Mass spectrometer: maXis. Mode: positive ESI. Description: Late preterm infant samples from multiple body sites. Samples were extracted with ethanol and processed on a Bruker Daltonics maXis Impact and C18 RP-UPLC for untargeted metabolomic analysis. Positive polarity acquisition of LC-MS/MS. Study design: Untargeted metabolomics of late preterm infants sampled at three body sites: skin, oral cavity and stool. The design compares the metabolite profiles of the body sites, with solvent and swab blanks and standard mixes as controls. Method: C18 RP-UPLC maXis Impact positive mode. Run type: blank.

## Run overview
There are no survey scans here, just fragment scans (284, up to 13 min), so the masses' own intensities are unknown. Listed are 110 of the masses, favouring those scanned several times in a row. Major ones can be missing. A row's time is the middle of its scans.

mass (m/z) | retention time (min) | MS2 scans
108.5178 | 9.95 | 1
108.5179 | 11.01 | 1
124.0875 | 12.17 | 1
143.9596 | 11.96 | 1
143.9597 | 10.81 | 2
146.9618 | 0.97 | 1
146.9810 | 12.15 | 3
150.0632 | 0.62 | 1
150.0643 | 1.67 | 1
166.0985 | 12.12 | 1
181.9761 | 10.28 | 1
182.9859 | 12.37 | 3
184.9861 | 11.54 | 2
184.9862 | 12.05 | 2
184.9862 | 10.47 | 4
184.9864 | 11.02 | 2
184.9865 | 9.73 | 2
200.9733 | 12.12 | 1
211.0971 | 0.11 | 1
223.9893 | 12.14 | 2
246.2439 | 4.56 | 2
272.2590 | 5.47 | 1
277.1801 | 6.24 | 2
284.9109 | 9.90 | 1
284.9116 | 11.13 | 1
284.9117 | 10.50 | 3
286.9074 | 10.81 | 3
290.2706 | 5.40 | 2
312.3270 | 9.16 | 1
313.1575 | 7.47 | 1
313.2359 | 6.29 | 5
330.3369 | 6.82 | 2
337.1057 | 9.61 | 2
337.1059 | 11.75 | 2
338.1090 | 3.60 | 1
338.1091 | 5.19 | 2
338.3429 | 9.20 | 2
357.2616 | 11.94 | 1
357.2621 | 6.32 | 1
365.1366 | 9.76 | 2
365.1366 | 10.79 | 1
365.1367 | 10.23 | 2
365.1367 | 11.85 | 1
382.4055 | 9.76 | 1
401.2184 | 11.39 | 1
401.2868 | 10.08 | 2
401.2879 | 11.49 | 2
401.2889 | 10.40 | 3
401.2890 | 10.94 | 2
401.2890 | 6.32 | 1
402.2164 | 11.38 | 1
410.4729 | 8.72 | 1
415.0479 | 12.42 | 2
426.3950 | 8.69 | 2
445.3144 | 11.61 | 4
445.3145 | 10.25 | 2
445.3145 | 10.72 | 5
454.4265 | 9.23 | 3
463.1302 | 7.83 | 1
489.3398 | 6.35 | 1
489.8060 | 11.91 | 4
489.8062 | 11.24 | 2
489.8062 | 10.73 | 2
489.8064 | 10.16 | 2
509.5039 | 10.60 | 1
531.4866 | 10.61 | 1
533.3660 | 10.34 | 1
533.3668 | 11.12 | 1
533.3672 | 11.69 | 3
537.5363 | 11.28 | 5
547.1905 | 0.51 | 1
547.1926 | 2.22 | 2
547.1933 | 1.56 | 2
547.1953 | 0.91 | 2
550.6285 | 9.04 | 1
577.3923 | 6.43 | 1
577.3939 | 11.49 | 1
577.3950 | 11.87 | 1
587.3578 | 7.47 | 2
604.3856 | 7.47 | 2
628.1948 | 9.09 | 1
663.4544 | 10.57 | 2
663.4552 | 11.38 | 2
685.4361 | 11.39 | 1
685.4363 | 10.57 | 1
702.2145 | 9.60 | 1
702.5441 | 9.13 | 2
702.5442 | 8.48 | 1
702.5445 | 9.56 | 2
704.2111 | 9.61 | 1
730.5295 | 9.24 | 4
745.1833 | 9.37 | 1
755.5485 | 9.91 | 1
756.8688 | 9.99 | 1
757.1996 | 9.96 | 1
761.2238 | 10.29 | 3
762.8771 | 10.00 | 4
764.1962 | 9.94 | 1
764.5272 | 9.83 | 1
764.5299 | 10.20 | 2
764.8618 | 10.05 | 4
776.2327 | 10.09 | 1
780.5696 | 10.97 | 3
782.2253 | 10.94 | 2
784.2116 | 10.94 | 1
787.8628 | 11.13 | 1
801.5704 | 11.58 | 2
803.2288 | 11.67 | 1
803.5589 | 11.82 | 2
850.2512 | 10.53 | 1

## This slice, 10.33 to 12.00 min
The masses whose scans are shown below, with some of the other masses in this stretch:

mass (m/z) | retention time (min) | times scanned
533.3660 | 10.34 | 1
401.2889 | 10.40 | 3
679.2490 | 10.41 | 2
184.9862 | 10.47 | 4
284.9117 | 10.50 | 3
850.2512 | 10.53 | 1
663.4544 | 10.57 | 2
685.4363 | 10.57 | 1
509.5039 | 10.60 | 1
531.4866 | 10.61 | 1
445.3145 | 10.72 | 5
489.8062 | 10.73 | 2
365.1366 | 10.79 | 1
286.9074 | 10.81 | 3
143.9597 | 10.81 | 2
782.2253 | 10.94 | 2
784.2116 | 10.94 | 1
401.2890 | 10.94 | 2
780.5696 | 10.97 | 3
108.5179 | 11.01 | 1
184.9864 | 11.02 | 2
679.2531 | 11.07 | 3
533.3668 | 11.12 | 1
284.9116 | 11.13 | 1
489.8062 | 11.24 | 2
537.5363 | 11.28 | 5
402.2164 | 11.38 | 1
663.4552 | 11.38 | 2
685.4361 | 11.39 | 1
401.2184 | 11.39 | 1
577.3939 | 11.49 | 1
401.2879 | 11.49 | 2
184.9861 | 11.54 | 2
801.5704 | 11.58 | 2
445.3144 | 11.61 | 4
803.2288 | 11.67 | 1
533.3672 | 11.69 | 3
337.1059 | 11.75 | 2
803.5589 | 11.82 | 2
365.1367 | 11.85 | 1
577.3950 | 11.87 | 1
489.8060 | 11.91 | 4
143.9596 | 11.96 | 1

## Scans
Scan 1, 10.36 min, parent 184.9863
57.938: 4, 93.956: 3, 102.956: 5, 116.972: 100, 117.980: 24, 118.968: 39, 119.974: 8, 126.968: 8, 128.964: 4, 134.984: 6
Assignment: Reads as inorganic or metal-containing ion. Estimated probability 0.80.

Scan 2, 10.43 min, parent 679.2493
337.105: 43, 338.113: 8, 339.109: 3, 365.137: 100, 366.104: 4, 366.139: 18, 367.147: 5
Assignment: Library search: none. Candidate ion formulas, none certain: C29H43O18+, score 0.14.

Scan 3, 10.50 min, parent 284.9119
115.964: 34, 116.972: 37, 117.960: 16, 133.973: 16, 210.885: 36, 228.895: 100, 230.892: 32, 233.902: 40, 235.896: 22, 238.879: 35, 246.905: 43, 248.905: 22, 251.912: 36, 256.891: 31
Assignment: Reads as inorganic or metal-containing ion. Estimated probability 0.80.

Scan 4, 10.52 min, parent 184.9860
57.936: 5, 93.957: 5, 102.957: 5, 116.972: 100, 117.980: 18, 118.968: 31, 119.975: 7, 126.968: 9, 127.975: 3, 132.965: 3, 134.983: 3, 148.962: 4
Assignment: Reads as inorganic or metal-containing ion. Estimated probability 0.80.

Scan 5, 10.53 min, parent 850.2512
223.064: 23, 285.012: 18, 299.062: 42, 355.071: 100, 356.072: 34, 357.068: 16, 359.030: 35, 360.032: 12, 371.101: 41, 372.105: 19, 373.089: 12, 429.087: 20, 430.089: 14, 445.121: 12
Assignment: Reads as siloxane background ion. Estimated probability 0.95.

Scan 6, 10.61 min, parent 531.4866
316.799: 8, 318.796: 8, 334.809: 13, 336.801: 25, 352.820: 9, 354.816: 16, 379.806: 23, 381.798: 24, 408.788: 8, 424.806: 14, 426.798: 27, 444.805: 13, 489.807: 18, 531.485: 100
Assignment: Ion formula C32H64N2NaO2+; adduct and structure open. This ion alone may not settle the call. Some main peaks are unassigned, so the spectrum may be mixed.

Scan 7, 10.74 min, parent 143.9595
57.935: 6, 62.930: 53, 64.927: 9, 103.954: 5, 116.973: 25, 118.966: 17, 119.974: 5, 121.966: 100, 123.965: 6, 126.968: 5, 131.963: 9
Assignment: Reads as inorganic or metal-containing ion. Estimated probability 0.80.

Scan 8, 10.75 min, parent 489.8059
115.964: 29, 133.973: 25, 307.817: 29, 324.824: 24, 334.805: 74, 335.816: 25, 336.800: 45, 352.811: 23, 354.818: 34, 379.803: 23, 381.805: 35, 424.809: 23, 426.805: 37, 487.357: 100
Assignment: Reads as inorganic or metal-containing ion. Estimated probability 0.80.

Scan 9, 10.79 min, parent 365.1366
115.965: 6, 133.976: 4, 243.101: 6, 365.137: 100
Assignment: Ion formula probably C20H22NaO5+. This scan alone may not settle the call.

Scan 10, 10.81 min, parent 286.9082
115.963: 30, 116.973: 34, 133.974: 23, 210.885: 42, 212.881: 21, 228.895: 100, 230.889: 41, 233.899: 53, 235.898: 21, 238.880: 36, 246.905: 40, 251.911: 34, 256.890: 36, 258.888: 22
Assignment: Reads as inorganic or metal-containing ion. Estimated probability 0.80.

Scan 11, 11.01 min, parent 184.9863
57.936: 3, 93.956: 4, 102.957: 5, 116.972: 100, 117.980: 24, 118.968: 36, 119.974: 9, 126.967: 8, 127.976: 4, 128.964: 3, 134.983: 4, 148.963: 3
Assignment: Reads as inorganic or metal-containing ion. Estimated probability 0.80.

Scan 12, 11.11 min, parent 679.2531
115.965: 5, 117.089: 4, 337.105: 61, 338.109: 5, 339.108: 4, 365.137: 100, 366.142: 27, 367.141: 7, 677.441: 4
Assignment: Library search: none. Candidate ion formulas, none certain: C40H39O10+, score 0.29.

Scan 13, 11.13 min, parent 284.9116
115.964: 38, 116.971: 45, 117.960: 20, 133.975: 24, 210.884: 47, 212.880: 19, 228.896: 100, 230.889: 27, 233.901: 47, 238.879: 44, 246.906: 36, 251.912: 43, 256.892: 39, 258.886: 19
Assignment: Reads as inorganic or metal-containing ion. Estimated probability 0.80.

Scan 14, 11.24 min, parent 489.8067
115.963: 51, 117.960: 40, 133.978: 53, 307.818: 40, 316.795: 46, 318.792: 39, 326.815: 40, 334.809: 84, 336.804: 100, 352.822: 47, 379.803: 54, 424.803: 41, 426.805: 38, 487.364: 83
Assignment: Reads as inorganic or metal-containing ion. Estimated probability 0.80.

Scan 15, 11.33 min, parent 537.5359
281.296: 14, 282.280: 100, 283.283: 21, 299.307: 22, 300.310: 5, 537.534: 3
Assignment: [M+H]+ of C34H68N2O2; a weak lead is N-[2-(hexadecanoylamino)ethyl]hexadecanamide, CCCCCCCCCCCCCCCC(=O)NCCNC(=O)CCCCCCCCCCCCCCC or something close to it. Estimated probability 0.65. Likely class: Fatty Acyls.
Fragment ions:
  281.296 C18H37N2+
  282.280 C18H36NO+
  299.307 C18H39N2O+
  537.534 precursor

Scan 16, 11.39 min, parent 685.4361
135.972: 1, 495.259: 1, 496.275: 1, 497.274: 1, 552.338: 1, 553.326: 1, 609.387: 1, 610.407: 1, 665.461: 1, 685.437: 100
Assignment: Likely Tris(2,4-di-tert-butylphenyl)phosphate, CC(C)(C)c1ccc(OP(=O)(Oc2ccc(C(C)(C)C)cc2C(C)(C)C)Oc2ccc(C(C)(C)C)cc2C(C)(C)C)c(C(C)(C)C)c1 (C42H63O4P, [M+Na]+). Estimated probability 0.74. Likely class: Organic phosphoric acids and derivatives. This ion alone may not settle the call.
Fragment ions:
  495.259 C28H41NaO4P+
  497.274 C28H43NaO4P+
  685.437 precursor

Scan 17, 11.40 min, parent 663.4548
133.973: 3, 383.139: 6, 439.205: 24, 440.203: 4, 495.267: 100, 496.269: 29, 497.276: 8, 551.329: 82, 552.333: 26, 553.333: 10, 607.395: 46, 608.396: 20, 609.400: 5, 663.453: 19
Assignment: Appears at about the same time as scan 16, and the two masses fit one molecule, C42H63O4P, as [M+Na]+ there and [M+H]+ here. Tris(2,4-di-tert-butylphenyl)phosphate, C42H63O4P, [M+H]+, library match (level 2). SMILES CC(C)(C)c1ccc(OP(=O)(Oc2ccc(C(C)(C)C)cc2C(C)(C)C)Oc2ccc(C(C)(C)C)cc2C(C)(C)C)c(C(C)(C)C)c1.
Fragment ions:
  383.139 C22H24O4P+
  439.205 C26H32O4P+
  495.267 C30H40O4P+
  551.329 C34H48O4P+
  607.395 C38H56O4P+
  663.453 precursor

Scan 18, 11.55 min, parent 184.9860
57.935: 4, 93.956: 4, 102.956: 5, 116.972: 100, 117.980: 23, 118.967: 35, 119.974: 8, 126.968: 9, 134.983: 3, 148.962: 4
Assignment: Reads as inorganic or metal-containing ion. Estimated probability 0.80.

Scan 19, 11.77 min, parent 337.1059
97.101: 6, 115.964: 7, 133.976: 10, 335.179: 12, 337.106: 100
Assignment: Ion formula probably C27H13+. Possibly formed in the source.

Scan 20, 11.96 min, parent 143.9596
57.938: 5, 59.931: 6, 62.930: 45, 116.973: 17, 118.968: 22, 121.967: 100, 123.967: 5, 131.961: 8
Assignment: Reads as inorganic or metal-containing ion. Estimated probability 0.80.

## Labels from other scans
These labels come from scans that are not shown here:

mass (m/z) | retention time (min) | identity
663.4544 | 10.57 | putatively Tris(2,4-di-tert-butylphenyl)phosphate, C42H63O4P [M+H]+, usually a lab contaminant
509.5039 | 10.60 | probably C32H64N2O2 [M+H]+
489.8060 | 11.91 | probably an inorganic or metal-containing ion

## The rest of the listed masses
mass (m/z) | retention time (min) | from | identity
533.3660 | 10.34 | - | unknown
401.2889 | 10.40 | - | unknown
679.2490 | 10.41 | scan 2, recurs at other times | unknown (perhaps background, or a peak's tail)
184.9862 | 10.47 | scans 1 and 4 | probably an inorganic or metal-containing ion
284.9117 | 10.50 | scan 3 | probably an inorganic or metal-containing ion
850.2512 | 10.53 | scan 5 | probably a siloxane background ion
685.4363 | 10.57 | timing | probably [M+Na]+ of the molecule that gives 663.4544 (putatively Tris(2,4-di-tert-butylphenyl)phosphate), usually a lab contaminant
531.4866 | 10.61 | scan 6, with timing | probably [M+Na]+ of the molecule that gives 509.5039 (C32H64N2O2)
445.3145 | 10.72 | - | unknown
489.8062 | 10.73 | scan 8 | probably an inorganic or metal-containing ion
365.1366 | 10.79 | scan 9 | tentatively C20H22NaO5+
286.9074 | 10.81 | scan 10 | probably an inorganic or metal-containing ion
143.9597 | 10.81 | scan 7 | probably an inorganic or metal-containing ion
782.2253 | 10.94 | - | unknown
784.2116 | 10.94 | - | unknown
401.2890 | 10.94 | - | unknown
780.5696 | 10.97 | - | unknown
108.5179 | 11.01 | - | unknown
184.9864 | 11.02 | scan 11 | probably an inorganic or metal-containing ion
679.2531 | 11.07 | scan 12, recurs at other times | unknown (perhaps background, or a peak's tail)
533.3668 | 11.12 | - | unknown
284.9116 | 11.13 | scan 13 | probably an inorganic or metal-containing ion
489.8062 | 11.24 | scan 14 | probably an inorganic or metal-containing ion
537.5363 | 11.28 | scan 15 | tentatively N-[2-(hexadecanoylamino)ethyl]hexadecanamide or an isomer, C34H68N2O2 [M+H]+, usually a lab contaminant
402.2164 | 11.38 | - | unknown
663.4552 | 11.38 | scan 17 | putatively Tris(2,4-di-tert-butylphenyl)phosphate, C42H63O4P [M+H]+, usually a lab contaminant
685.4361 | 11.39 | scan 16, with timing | probably [M+Na]+ of the molecule that gives 663.4552 (putatively Tris(2,4-di-tert-butylphenyl)phosphate), usually a lab contaminant
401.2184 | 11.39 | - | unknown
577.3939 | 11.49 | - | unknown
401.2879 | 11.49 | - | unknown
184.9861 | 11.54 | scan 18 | probably an inorganic or metal-containing ion
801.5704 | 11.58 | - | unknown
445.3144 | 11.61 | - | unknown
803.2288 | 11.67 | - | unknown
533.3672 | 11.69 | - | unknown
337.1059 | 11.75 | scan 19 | tentatively C27H13+
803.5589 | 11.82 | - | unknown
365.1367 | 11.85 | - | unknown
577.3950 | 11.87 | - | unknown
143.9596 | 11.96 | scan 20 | probably an inorganic or metal-containing ion

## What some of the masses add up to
- At 10.57 min, 2 masses probably come from one molecule, putatively Tris(2,4-di-tert-butylphenyl)phosphate (C42H63O4P), usually a lab contaminant: 663.4544 [M+H]+ and 685.4363 [M+Na]+.
- At 10.60 min, 2 masses probably come from one molecule, C32H64N2O2: 509.5039 [M+H]+ and 531.4866 [M+Na]+.
- At 11.38 min, 2 masses probably come from one molecule, putatively Tris(2,4-di-tert-butylphenyl)phosphate (C42H63O4P), usually a lab contaminant: 663.4552 [M+H]+ and 685.4361 [M+Na]+.